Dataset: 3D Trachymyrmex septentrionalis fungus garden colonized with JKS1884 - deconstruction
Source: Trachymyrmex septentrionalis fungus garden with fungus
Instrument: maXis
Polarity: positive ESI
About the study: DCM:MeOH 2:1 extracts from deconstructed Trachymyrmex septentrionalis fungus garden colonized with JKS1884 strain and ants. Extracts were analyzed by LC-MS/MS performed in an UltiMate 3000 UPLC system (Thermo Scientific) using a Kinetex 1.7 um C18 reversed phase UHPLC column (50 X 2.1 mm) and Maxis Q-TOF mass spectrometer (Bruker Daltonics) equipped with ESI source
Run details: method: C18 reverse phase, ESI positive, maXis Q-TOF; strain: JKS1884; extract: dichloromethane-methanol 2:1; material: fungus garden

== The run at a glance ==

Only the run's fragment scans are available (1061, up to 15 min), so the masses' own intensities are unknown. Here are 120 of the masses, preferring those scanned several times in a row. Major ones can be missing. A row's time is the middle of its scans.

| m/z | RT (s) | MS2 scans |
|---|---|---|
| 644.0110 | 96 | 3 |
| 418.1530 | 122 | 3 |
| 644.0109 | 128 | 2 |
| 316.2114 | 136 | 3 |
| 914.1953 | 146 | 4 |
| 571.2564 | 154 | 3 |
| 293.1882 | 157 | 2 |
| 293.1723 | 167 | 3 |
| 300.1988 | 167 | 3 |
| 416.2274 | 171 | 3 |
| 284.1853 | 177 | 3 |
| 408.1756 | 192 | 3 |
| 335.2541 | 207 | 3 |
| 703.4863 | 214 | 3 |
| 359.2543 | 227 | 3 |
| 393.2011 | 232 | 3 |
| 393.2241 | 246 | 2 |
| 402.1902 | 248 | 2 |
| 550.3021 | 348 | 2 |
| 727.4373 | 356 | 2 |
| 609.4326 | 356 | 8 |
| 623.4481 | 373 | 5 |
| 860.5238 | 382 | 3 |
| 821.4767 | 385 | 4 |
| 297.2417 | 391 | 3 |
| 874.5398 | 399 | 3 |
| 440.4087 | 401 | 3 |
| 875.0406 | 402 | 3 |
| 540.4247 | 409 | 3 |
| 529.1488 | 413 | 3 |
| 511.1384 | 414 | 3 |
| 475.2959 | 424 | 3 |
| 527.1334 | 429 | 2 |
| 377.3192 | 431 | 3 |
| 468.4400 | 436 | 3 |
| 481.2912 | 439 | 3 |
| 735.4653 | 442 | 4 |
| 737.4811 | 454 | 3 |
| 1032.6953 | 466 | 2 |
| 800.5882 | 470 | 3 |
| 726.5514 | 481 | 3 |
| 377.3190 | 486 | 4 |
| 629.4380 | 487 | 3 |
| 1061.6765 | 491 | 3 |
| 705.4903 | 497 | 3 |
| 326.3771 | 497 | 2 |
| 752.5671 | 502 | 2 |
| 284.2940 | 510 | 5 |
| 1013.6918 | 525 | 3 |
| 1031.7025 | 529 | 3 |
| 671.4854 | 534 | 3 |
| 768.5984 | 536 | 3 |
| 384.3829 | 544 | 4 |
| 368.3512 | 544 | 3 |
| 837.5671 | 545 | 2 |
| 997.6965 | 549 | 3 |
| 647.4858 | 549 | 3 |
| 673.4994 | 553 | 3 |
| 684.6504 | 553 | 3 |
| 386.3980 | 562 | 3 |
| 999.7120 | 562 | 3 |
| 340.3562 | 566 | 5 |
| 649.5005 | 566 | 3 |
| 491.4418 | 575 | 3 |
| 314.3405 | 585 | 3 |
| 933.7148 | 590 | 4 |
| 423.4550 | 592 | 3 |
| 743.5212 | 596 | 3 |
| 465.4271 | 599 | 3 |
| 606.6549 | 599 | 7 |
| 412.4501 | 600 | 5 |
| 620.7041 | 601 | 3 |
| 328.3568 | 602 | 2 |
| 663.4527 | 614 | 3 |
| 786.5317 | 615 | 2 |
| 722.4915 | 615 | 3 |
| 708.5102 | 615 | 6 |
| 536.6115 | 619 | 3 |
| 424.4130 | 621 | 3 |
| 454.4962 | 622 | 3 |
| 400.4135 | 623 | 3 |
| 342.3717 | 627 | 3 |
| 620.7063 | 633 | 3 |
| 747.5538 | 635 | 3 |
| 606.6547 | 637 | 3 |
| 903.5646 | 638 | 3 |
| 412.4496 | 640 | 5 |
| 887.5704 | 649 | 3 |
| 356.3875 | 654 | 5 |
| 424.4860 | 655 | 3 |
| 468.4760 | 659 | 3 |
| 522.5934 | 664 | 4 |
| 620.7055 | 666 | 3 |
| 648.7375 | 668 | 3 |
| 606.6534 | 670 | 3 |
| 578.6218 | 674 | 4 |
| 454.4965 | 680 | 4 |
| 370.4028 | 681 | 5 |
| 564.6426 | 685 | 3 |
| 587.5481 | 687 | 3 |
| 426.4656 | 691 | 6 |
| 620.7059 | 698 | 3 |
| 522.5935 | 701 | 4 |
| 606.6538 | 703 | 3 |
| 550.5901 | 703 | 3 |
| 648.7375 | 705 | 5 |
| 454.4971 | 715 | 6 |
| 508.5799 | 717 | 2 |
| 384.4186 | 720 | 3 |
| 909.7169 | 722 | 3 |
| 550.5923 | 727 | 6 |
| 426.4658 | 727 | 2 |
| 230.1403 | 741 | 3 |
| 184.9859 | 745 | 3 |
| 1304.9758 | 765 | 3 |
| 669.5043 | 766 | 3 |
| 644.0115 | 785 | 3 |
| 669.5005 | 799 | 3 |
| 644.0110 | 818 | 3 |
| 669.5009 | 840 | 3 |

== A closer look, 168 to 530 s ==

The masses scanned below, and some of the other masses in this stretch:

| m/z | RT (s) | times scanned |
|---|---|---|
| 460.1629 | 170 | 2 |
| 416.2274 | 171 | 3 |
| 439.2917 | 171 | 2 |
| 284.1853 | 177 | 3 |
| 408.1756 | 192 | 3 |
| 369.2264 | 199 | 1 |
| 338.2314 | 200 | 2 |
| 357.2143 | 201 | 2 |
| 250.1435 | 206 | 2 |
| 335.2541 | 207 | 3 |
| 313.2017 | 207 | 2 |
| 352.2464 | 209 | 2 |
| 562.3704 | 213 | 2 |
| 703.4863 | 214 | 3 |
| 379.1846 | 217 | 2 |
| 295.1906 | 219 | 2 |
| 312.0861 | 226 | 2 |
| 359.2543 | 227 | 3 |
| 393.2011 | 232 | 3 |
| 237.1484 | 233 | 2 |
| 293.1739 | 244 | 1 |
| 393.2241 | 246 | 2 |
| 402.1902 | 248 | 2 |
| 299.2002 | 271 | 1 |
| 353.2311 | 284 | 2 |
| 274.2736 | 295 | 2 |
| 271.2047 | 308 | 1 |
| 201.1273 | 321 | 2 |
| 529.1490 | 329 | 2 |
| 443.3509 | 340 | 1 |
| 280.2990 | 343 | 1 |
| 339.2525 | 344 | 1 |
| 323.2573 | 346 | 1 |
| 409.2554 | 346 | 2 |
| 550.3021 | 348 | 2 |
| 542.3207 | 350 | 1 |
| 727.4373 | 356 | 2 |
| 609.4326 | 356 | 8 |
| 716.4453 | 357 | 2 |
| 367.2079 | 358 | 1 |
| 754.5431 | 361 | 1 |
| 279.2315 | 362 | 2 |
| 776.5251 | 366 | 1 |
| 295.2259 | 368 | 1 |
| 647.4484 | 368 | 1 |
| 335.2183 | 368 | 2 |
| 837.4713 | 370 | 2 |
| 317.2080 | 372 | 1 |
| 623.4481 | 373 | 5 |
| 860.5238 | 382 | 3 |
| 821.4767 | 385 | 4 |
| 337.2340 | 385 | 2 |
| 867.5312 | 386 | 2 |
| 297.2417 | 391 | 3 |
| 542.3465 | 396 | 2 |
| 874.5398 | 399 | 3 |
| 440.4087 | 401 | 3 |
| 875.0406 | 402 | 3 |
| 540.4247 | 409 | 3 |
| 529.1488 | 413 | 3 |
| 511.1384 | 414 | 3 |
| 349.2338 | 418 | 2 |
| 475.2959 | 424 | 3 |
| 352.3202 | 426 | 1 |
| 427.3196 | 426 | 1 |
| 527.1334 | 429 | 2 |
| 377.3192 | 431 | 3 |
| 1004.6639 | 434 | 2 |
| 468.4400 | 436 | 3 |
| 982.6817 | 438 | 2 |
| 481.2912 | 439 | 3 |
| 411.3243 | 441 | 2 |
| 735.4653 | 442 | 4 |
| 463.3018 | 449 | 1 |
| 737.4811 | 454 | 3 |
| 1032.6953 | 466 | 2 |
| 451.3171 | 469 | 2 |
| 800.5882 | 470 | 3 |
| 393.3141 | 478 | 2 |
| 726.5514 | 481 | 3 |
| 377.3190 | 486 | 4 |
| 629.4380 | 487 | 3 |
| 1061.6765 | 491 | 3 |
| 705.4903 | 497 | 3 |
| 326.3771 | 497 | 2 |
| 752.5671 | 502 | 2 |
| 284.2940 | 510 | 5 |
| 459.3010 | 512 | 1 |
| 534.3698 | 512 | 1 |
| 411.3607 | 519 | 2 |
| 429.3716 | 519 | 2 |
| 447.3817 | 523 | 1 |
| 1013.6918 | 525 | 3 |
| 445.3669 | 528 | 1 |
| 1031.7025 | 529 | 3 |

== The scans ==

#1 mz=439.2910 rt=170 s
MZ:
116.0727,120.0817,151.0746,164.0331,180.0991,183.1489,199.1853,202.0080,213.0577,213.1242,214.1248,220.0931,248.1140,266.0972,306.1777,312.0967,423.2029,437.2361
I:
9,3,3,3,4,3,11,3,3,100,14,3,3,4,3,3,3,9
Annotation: Likely formula C22H38N4O5 ([M+H]+, ion C22H39N4O5+). (p = 0.92). Class: Polypeptides.
Candidates for C22H38N4O5 [M+H]+, with the chance of each:
CCC(C)C(N)C(=O)NC(CC(C)C)C(=O)N1CCCC1C(=O)N1CCCC1C(=O)O 0.15
CCC(C)C(NC(=O)C(N)CC(C)C)C(=O)N1CCCC1C(=O)N1CCCC1C(=O)O (in silico) 0.06
CC(C)CC(N)C(=O)NC(CC(C)C)C(=O)N1CCCC1C(=O)N1CCCC1C(=O)O (in silico) 0.05
CCC(C)C(N)C(=O)NC(C(=O)N1CCCC1C(=O)N1CCCC1C(=O)O)C(C)CC (in silico) 0.04
other 0.70
Fragment ions:
213.1242 C10H17N2O3+

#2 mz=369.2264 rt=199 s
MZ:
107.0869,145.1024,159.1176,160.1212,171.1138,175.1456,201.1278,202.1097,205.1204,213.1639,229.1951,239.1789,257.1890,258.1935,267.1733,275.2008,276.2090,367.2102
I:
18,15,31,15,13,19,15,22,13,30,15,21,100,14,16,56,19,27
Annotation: Likely formula C20H32O6 ([M+H]+, ion C20H33O6+). (p = 0.74).
Fragment ions:
159.1176 C12H15+
201.1278 C14H17O+
229.1951 C17H25+ (C3H8O6 lost)
239.1789 C18H23+
257.1890 C18H25O+
267.1733 C19H23O+
275.2008 C18H27O2+ (C2H6O4 lost)
276.2090 C18H28O2+•

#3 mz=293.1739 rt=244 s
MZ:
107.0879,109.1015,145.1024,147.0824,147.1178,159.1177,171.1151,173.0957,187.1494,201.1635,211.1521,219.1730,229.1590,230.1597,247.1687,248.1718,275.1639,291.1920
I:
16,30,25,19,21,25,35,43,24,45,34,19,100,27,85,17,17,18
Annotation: Likely formula C17H24O4 ([M+H]+, ion C17H25O4+). (p = 0.93).
Candidates for C17H24O4 [M+H]+, with the chance of each:
Aquilarabietic acid K, CC1(C(=O)O)CCCC2(C)C3CCC(=O)CC3C(=O)CC12 0.40
CC1(C(=O)O)CCCC2(C)C1CCC13OC1C(=O)CCC23 0.06
CC1(C(=O)O)CCCC2(C)C1CCC1=CC(=O)CCC12O 0.05
other 0.49
Fragment ions:
109.1015 C8H13+ (C9H12O4 lost)
145.1024 C11H13+ (C6H12O4 lost)
147.1178 C11H15+ (C6H10O4 lost)
159.1177 C12H15+ (C5H10O4 lost)
173.0957 C12H13O+ (C5H12O3 lost)
187.1494 C14H19+ (C3H6O4 lost)
201.1635 C15H21+ (C2H4O4 lost)
229.1590 C16H21O+ (CH2O2 + H2O lost)
247.1687 C16H23O2+ (CH2O2 lost)
275.1639 C17H23O3+ (H2O lost)

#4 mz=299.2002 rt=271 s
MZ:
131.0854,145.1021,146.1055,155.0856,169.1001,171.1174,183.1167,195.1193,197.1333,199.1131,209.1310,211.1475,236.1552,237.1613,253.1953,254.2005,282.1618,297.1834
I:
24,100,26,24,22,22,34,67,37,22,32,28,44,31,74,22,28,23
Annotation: Ion formula C20H27O2+; adduct and structure open. (p = 1.00).
Fragment ions:
131.0854 C10H11+ (C10H16O2 lost)
145.1021 C11H13+ (C9H14O2 lost)
155.0856 C12H11+ (C8H16O2 lost)
171.1174 C13H15+ (C7H12O2 lost)
183.1167 C14H15+ (C6H12O2 lost)
197.1333 C15H17+ (C5H10O2 lost)
199.1131 C14H15O+ (C6H12O lost)
211.1475 C16H19+ (C4H8O2 lost)
236.1552 C18H20+•
253.1953 C19H25+ (CH2O2 lost)

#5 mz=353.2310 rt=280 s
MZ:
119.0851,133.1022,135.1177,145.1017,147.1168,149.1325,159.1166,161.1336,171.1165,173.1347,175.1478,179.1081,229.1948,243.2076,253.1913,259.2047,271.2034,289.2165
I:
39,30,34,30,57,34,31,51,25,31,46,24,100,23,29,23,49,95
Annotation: Likely formula C20H32O5 ([M+H]+, ion C20H33O5+). (p = 0.97).
Fragment ions:
119.0851 C9H11+
133.1022 C10H13+
135.1177 C10H15+
145.1017 C11H13+
147.1168 C11H15+
149.1325 C11H17+
159.1166 C12H15+ (C8H18O5 lost)
161.1336 C12H17+ (C8H16O5 lost)
171.1165 C13H15+
175.1478 C13H19+ (C7H14O5 lost)
229.1948 C17H25+ (C3H8O5 lost)
259.2047 C18H27O+ (C2H6O4 lost)
289.2165 C19H29O2+ (CH2O2 + H2O lost)

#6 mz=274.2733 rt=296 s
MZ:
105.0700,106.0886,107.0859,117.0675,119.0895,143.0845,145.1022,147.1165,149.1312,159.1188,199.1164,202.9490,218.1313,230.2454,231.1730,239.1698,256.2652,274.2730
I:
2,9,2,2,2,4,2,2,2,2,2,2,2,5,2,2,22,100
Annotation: Ion formula C16H36NO2+; adduct and structure open. (p = 0.97).
Candidates, with the chance of each:
Palmitic acid, CCCCCCCCCCCCCCCC(=O)O as [M+NH4]+ 0.25
Lauryldiethanolamine, CCCCCCCCCCCCN(CCO)CCO as [M+H]+ 0.11
other 0.64
Fragment ions:
107.0859 C8H11+
256.2652 C16H34NO+ (H2O lost)
274.2730 C16H36NO2+ precursor

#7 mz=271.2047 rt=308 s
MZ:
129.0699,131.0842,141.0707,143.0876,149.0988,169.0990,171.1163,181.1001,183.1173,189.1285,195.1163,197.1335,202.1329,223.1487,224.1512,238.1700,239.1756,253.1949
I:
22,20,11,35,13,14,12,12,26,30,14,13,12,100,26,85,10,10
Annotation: Losses from the precursor: H2O to 253.1949. Small ions: 171.1163 C13H15+, 141.0707 C11H9+, 129.0699 C10H9+.

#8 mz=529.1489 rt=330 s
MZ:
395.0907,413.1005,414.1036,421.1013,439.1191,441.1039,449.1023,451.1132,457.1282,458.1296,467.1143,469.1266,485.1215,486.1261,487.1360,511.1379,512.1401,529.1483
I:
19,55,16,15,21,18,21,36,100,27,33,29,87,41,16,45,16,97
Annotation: Likely formula C30H24O9 ([M+H]+, ion C30H25O9+). (p = 0.93).
Candidates, with the chance of each:
Chrysoaphin-sl-1, CC1OC(C)C2OC3=CC(=O)c4c(O)c5c6c7c8c9c(c(O)c1c2c9c3c47)C(=O)CC8(O)OC6C(C)OC5C as [M+H]+ 0.26
xanthoaphin, CC1OC(C)C2OC3(O)CC(=O)c4c(O)c5c6c7c8c9c(c(O)c1c2c9c3c47)C(=O)CC8(O)OC6C(C)OC5C as [M+H-H2O]+ 0.12
other 0.62
Fragment ions:
395.0907 C25H15O5+ (C5H10O4 lost)
413.1005 C25H17O6+ (C5H8O3 lost)
439.1191 C27H19O6+ (C3H6O3 lost)
449.1023 C28H17O6+
457.1282 C27H21O7+ (C3H4O2 lost)
467.1143 C28H19O7+ (C2H6O2 lost)
469.1266 C28H21O7+ (C2H4O2 lost)
485.1215 C28H21O8+ (C2H4O lost)
511.1379 C30H23O8+ (H2O lost)
529.1483 C30H25O9+ precursor

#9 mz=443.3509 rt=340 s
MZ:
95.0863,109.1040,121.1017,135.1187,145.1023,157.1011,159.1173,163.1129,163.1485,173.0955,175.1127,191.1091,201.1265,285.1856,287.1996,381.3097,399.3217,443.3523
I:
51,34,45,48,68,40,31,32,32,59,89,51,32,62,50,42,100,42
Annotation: Ion formula C29H47O3+; adduct and structure open. (p = 1.00). Class: Steroids and steroid derivatives.
Fragment ions:
95.0863 C7H11+
121.1017 C9H13+
145.1023 C11H13+
157.1011 C12H13+
159.1173 C12H15+
163.1129 C11H15O+
163.1485 C12H19+
173.0955 C12H13O+
175.1127 C12H15O+
285.1856 C19H25O2+ (C10H22O lost)
287.1996 C19H27O2+ (C10H20O lost)
443.3523 C29H47O3+ precursor

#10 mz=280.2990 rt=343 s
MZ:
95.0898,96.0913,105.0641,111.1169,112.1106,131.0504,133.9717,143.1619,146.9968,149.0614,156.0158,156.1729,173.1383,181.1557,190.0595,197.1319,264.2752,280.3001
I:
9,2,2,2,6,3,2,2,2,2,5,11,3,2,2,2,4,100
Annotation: Ion formula probably C19H38N+. This scan alone may not settle the call.

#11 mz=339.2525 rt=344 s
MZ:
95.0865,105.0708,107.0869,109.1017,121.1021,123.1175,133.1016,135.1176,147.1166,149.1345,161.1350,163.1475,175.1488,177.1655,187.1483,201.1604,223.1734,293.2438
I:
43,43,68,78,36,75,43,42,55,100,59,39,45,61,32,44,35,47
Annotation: Likely formula C20H34O4 ([M+H]+, ion C20H35O4+). (p = 0.94).
Fragment ions:
95.0865 C7H11+
105.0708 C8H9+
109.1017 C8H13+
121.1021 C9H13+
123.1175 C9H15+
133.1016 C10H13+
135.1176 C10H15+
147.1166 C11H15+ (C9H20O4 lost)
163.1475 C12H19+ (C8H16O4 lost)
175.1488 C13H19+ (C7H16O4 lost)

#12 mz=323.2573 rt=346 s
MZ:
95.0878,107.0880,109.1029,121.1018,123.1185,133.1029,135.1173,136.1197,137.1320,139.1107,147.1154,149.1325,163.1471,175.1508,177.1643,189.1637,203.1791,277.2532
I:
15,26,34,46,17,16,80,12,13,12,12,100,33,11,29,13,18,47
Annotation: [M+H]+ of C20H34O3, probably Imbricatolic Acid, C=C1CCC2C(C)(C(=O)O)CCCC2(C)C1CCC(C)CCO. (p = 0.81). Class: Prenol lipids.
Candidates for C20H34O3 [M+H]+, with the chance of each:
Imbricatolic Acid, C=C1CCC2C(C)(C(=O)O)CCCC2(C)C1CCC(C)CCO 0.81
CC1=CCC2C(C)(C)CCCC2(C(=O)O)C1CCC(C)CCO 0.04
other 0.15
Fragment ions:
121.1018 C9H13+
135.1173 C10H15+ (C10H20O3 lost)
137.1320 C10H17+ (C10H18O3 lost)
149.1325 C11H17+ (C9H18O3 lost)
177.1643 C13H21+ (C7H14O3 lost)
189.1637 C14H21+ (C6H14O3 lost)
203.1791 C15H23+ (C5H12O3 lost)
277.2532 C19H33O+ (CH2O2 lost)

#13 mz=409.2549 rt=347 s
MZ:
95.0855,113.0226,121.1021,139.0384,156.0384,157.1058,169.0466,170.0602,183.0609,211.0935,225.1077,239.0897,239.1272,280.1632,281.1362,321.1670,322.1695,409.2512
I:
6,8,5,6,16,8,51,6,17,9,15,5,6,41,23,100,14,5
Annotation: Small ions: 113.0226 C5H5O3+, 95.0855 C7H11+.

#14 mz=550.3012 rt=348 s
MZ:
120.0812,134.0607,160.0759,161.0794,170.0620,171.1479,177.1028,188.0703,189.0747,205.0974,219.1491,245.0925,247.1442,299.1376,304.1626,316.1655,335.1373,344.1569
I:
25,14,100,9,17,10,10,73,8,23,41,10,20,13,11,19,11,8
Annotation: Likely formula C30H39N5O5 ([M+H]+, ion C30H40N5O5+). (p = 0.81).
Fragment ions:
120.0812 C8H10N+
134.0607 C8H8NO+
160.0759 C10H10NO+
177.1028 C10H13N2O+
188.0703 C11H10NO2+
205.0974 C11H13N2O2+
219.1491 C13H19N2O+
245.0925 C13H13N2O3+
247.1442 C14H19N2O2+
299.1376 C15H17N5O2+•
304.1626 C11H22N5O5+
316.1655 C17H22N3O3+
335.1373 C15H19N4O5+

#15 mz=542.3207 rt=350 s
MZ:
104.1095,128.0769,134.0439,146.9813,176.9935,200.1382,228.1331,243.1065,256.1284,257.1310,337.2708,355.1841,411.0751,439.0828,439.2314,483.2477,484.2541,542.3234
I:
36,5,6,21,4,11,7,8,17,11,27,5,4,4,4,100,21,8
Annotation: A weak lead: LPC 18:2, C26H50NO7P, [M+Na]+. (p = 0.65).
Fragment ions:
146.9813 C2H5NaO4P+
176.9935 C3H7NaO5P+
337.2708 C19H38NaO3+
483.2477 C23H41NaO7P+ (C3H9N lost)
542.3234 C26H50NNaO7P+ precursor

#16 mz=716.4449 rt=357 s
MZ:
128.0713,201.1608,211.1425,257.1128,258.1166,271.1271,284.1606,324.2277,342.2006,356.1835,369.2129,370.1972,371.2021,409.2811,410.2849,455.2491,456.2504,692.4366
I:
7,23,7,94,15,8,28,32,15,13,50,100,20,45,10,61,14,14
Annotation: Small ions: 128.0713 C6H10NO2+.

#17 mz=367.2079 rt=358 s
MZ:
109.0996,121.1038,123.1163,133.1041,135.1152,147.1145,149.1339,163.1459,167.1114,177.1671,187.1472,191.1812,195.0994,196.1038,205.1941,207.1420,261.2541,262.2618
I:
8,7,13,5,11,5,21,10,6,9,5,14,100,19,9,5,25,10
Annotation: Ion formula C18H32NaO6+; adduct and structure open. (p = 0.97).
Fragment ions:
123.1163 C9H15+
195.0994 C9H16NaO3+ (C9H16O3 lost)

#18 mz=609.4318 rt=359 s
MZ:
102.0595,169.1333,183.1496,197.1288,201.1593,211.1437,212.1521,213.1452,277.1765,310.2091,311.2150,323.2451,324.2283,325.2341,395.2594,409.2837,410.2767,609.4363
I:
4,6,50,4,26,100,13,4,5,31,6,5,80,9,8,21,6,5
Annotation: Likely formula C31H56N6O6 ([M+H]+, ion C31H57N6O6+). (p = 0.80).
Candidates for C31H56N6O6 [M+H]+, with the chance of each:
CCC(C)C(NC(=O)C1CCCN1)C(=O)NC(CC(C)C)C(=O)NC(C)(C)C(=O)N1CCCC1C(=O)NC(CO)C(C)C 0.12
other 0.88
Fragment ions:
169.1333 C9H17N2O+
183.1496 C10H19N2O+
201.1593 C10H21N2O2+
211.1437 C11H19N2O2+
310.2091 C11H28N5O5+
324.2283 C17H30N3O3+
410.2767 C20H36N5O4+ (C11H21NO2 lost)
609.4363 C31H57N6O6+ precursor

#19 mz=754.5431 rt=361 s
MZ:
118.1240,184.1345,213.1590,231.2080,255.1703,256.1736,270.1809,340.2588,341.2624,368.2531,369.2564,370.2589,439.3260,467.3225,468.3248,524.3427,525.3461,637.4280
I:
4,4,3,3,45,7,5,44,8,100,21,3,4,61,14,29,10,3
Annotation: Tentatively Hypocrin NPDG C, CCCCCCCC(=O)NC(C)(C)C(=O)NCC(=O)NC(CC(C)C)C(=O)NC(C)(C)C(=O)NCC(=O)NC(C(=O)NC(CO)CC(C)C)C(C)CC or a related isomer (C38H71N7O8, [M+H]+). (p = 0.52). Class: Polypeptides.
Fragment ions:
255.1703 C13H23N2O3+
270.1809 C13H24N3O3+
467.3225 C24H43N4O5+

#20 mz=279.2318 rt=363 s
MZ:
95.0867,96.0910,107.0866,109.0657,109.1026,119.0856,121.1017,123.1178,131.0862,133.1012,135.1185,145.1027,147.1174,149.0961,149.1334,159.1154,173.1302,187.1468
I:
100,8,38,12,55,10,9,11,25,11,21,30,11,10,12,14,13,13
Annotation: Ion formula C18H31O2+; adduct and structure open. This scan alone may not settle the call.

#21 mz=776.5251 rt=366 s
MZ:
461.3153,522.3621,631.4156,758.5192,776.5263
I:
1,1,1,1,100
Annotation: Tentatively Hypocrin NPDG C, CCCCCCCC(=O)NC(C)(C)C(=O)NCC(=O)NC(CC(C)C)C(=O)NC(C)(C)C(=O)NCC(=O)NC(C(=O)NC(CO)CC(C)C)C(C)CC or a related isomer (C38H71N7O8, [M+Na]+). (p = 0.51). Class: Polypeptides. Another ion of the same compound would help confirm this.
Fragment ions:
758.5192 C38H69N7NaO7+ (H2O lost)
776.5263 C38H71N7NaO8+ precursor

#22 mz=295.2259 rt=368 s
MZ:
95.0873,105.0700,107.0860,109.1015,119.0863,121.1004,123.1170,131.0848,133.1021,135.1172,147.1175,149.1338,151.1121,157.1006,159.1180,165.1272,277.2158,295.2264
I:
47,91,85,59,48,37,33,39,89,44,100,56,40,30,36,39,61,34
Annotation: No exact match. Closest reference: 6-Oxocativic acid, CC1=CC(=O)C2C(C)(C)CCCC2(C)C1CCC(C)CC(=O)O ([M+H]+ 321.2424), shifted by -26.0157 (-C2H2). 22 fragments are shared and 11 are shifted. Formula C18H30O3, [M+H]+. The link is tentative.
Fragment ions:
105.0700 C8H9+ (C10H22O3 lost)
107.0860 C8H11+ (C10H20O3 lost)
109.1015 C8H13+ (C10H18O3 lost)
119.0863 C9H11+ (C9H20O3 lost)
123.1170 C9H15+ (C9H16O3 lost)
133.1021 C10H13+ (C8H18O3 lost)
135.1172 C10H15+ (C8H16O3 lost)
147.1175 C11H15+ (C7H16O3 lost)
151.1121 C10H15O+ (C8H16O2 lost)
159.1180 C12H15+
165.1272 C11H17O+ (C7H14O2 lost)
277.2158 C18H29O2+ (H2O lost)
295.2264 C18H31O3+ precursor

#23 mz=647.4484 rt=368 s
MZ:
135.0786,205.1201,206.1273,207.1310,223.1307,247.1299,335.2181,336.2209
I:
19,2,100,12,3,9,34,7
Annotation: Ion formula probably C36H64NaO8+. (p = 0.50).
Fragment ions:
135.0786 C7H12NaO+
247.1299 C13H20NaO3+
335.2181 C18H32NaO4+

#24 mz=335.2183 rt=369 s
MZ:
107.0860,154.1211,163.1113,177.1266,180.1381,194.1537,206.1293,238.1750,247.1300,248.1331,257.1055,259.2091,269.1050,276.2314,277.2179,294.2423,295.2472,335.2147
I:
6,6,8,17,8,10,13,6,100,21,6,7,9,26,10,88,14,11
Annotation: A weak lead: FA 18:2;O2, C18H32O4, [M+Na]+.

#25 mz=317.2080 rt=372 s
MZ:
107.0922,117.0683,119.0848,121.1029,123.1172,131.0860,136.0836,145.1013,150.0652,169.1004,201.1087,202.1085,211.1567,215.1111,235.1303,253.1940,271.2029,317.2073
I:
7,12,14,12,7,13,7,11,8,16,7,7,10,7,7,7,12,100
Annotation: Elutes with scan 22, and the two masses fit one molecule, C18H30O3, as [M+H]+ there and [M+Na]+ here. So this ion is probably C18H30NaO3+.

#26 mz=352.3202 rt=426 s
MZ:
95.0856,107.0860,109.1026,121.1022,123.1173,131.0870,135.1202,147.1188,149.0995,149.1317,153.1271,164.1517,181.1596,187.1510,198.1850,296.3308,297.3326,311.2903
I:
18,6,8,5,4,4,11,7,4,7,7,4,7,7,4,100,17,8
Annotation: Ion formula C22H42NO2+; adduct and structure open. (p = 0.97).
Fragment ions:
95.0856 C7H11+
107.0860 C8H11+
121.1022 C9H13+
123.1173 C9H15+
153.1271 C10H17O+ (C12H25NO lost)
181.1596 C12H21O+ (C10H21NO lost)
198.1850 C12H24NO+ (C10H18O lost)
296.3308 C20H42N+ (C2O2 lost)

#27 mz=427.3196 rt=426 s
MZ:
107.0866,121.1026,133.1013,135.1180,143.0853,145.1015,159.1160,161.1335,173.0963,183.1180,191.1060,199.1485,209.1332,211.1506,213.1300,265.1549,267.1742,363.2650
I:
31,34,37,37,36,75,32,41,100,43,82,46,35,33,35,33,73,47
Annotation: Ion formula C28H43O3+; adduct and structure open. (p = 0.99). Class: Steroids and steroid derivatives.
Fragment ions:
107.0866 C8H11+
133.1013 C10H13+
135.1180 C10H15+
143.0853 C11H11+
145.1015 C11H13+
161.1335 C12H17+
173.0963 C12H13O+
183.1180 C14H15+
191.1060 C12H15O2+
199.1485 C15H19+
209.1332 C16H17+
267.1742 C19H23O+ (C9H20O2 lost)

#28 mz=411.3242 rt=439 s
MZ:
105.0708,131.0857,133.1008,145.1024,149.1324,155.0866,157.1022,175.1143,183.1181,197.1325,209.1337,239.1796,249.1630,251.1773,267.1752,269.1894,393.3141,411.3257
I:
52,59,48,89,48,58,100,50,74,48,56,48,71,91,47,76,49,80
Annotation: Ion formula probably C28H43O2+. (p = 0.81). Class: Steroids and steroid derivatives.
Fragment ions:
105.0708 C8H9+
131.0857 C10H11+
133.1008 C10H13+
145.1024 C11H13+
149.1324 C11H17+
155.0866 C12H11+
157.1022 C12H13+
183.1181 C14H15+
197.1325 C15H17+
209.1337 C16H17+
239.1796 C18H23+ (C10H20O2 lost)
267.1752 C19H23O+ (C9H20O lost)
269.1894 C19H25O+ (C9H18O lost)
393.3141 C28H41O+ (H2O lost)
411.3257 C28H43O2+ precursor

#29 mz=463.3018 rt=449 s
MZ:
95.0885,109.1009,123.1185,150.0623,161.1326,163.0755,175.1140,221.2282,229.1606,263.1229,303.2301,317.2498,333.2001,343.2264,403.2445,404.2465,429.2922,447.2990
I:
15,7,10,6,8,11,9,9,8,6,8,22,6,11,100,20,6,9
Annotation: Small ions: 161.1326 C12H17+, 109.1009 C8H13+.

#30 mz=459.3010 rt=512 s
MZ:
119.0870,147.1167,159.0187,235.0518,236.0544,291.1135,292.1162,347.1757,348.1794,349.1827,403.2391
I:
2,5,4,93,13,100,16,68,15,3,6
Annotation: Likely formula C28H43O3P ([M+H]+, ion C28H44O3P+). (p = 0.91). Class: Benzene and substituted derivatives.
Candidates for C28H43O3P [M+H]+, with the chance of each:
bis(2,4-ditert-butylphenyl) hydrogen phosphite, CC(C)(C)c1ccc(OP(O)Oc2ccc(C(C)(C)C)cc2C(C)(C)C)c(C(C)(C)C)c1 0.49
bis(3,5-ditert-butylphenyl) hydrogen phosphite, CC(C)(C)c1cc(OP(O)Oc2cc(C(C)(C)C)cc(C(C)(C)C)c2)cc(C(C)(C)C)c1 0.03
bis(3,4-ditert-butylphenyl) hydrogen phosphite, CC(C)(C)c1ccc(OP(O)Oc2ccc(C(C)(C)C)c(C(C)(C)C)c2)cc1C(C)(C)C 0.03
other 0.45
Fragment ions:
147.1167 C11H15+
235.0518 C12H12O3P+
291.1135 C16H20O3P+ (C12H24 lost)
347.1757 C20H28O3P+ (C8H16 lost)
403.2391 C24H36O3P+ (C4H8 lost)

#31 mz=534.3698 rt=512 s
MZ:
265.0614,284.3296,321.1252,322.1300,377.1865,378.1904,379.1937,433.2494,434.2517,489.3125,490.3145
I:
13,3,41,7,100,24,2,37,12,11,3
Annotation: Losses from the precursor: C2H7N to 489.3125. Candidate ion formulas, none certain: C31H53NO4P+ 0.32.

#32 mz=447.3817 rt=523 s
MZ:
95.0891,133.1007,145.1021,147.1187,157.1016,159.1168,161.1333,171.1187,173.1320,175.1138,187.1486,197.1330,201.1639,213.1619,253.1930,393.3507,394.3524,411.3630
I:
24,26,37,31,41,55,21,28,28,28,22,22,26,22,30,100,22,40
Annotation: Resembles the [M+H-2H2O]+ spectrum of 5beta-Bufol (CC(CCCC(C)(O)CO)C1CCC2C3C(O)CC4CC(O)CCC4(C)C3CC(O)C12C, m/z 417.3363); the precursor differs by +C2H6. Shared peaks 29, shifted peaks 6. Ion formula C29H51O3+. The scaffold is a hypothesis.
Fragment ions:
133.1007 C10H13+
145.1021 C11H13+
157.1016 C12H13+
159.1168 C12H15+
161.1333 C12H17+
173.1320 C13H17+
187.1486 C14H19+
197.1330 C15H17+
201.1639 C15H21+
393.3507 C29H45+ (3 H2O lost)
411.3630 C29H47O+ (2 H2O lost)

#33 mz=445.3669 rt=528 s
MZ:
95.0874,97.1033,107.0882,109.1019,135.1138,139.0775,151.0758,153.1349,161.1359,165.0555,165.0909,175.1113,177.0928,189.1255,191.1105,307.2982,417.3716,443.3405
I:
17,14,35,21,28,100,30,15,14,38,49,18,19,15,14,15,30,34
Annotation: Ion formula C29H49O3+; adduct and structure open. Much of the strong signal is not assigned to this ion.

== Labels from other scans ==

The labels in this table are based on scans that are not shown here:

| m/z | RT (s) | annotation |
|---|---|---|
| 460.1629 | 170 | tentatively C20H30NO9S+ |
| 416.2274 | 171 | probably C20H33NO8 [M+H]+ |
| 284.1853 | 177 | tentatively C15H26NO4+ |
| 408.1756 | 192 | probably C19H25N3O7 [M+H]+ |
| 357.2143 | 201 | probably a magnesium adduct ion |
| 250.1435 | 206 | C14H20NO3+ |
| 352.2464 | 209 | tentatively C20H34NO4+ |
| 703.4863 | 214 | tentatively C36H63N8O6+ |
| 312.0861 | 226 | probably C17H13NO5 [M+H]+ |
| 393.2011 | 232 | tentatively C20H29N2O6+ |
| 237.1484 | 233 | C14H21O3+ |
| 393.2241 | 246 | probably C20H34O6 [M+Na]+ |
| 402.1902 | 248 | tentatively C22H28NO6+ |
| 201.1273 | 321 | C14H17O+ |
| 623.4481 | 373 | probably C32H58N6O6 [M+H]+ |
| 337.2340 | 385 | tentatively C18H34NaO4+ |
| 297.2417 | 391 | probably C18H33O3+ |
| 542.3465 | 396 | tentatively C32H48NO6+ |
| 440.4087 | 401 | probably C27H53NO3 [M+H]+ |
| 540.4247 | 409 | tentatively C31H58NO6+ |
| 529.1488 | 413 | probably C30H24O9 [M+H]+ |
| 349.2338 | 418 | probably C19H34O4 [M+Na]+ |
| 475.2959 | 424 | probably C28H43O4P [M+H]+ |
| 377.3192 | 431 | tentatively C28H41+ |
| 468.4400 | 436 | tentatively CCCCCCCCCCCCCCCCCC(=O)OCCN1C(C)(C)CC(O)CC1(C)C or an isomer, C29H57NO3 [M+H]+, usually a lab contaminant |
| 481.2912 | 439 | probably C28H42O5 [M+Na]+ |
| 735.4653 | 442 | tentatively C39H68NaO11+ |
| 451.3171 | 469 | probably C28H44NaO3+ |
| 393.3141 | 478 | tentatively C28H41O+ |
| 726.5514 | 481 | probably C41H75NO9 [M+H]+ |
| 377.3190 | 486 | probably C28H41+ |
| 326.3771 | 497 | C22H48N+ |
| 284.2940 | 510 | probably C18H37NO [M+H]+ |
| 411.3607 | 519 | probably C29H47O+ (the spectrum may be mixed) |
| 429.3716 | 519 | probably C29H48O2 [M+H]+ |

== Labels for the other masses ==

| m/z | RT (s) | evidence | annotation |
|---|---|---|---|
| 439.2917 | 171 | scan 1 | probably C22H38N4O5 [M+H]+ |
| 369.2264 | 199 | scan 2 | probably C20H32O6 [M+H]+ |
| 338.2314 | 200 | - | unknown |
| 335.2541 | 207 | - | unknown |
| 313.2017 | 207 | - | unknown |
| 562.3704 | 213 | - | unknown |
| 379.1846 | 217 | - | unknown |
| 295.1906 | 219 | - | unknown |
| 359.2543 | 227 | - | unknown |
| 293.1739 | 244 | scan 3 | probably C17H24O4 [M+H]+ |
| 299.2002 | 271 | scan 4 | C20H27O2+ |
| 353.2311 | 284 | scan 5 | probably C20H32O5 [M+H]+ |
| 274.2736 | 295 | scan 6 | C16H36NO2+ |
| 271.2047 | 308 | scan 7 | unknown |
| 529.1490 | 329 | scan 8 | probably C30H24O9 [M+H]+ |
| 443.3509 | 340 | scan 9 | C29H47O3+ |
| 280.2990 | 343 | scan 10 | tentatively C19H38N+ |
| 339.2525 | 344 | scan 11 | probably C20H34O4 [M+H]+ |
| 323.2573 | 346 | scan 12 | likely Imbricatolic Acid, C20H34O3 [M+H]+ |
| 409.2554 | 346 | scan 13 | unknown |
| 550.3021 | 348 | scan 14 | probably C30H39N5O5 [M+H]+ |
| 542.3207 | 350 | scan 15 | tentatively LPC 18:2, C26H50NO7P [M+Na]+ |
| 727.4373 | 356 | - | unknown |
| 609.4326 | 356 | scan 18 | probably C31H56N6O6 [M+H]+ |
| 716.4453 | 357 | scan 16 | unknown |
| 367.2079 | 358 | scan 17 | C18H32NaO6+ |
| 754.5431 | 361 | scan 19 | tentatively Hypocrin NPDG C or an isomer, C38H71N7O8 [M+H]+ |
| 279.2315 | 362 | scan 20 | probably C18H31O2+ |
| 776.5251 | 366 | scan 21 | tentatively Hypocrin NPDG C or an isomer, C38H71N7O8 [M+Na]+ |
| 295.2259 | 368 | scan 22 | probably C18H30O3 [M+H]+ |
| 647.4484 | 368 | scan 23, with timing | probably [2M+Na]+ of the molecule that gives 335.2183 (tentatively FA 18:2;O2) |
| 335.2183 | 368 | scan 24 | tentatively FA 18:2;O2, C18H32O4 [M+Na]+ |
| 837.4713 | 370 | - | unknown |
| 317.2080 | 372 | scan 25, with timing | probably [M+Na]+ of the molecule that gives 295.2259 (C18H30O3) |
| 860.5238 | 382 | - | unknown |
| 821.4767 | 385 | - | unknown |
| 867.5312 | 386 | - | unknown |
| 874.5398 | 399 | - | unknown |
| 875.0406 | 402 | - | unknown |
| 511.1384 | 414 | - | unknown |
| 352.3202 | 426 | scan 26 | C22H42NO2+ |
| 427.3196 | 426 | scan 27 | C28H43O3+ |
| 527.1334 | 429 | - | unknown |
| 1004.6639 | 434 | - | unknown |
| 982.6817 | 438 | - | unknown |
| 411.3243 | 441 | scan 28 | tentatively C28H43O2+ |
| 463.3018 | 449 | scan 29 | unknown |
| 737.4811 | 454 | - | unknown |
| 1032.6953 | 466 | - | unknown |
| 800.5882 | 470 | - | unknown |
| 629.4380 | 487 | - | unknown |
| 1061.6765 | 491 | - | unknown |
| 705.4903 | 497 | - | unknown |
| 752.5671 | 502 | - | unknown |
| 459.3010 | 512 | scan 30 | probably C28H43O3P [M+H]+ |
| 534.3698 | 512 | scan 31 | unknown |
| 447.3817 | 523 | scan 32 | C29H51O3+ |
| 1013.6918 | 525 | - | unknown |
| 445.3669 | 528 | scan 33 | probably C29H49O3+ (the spectrum may be mixed) |
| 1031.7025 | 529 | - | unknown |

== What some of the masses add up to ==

- At 368 s, 2 masses probably come from one molecule, C18H30O3: 295.2259 [M+H]+ and 317.2080 [M+Na]+.
- At 368 s, 2 masses probably come from one molecule, tentatively FA 18:2;O2 (C18H32O4): 335.2183 [M+Na]+ and 647.4484 [2M+Na]+.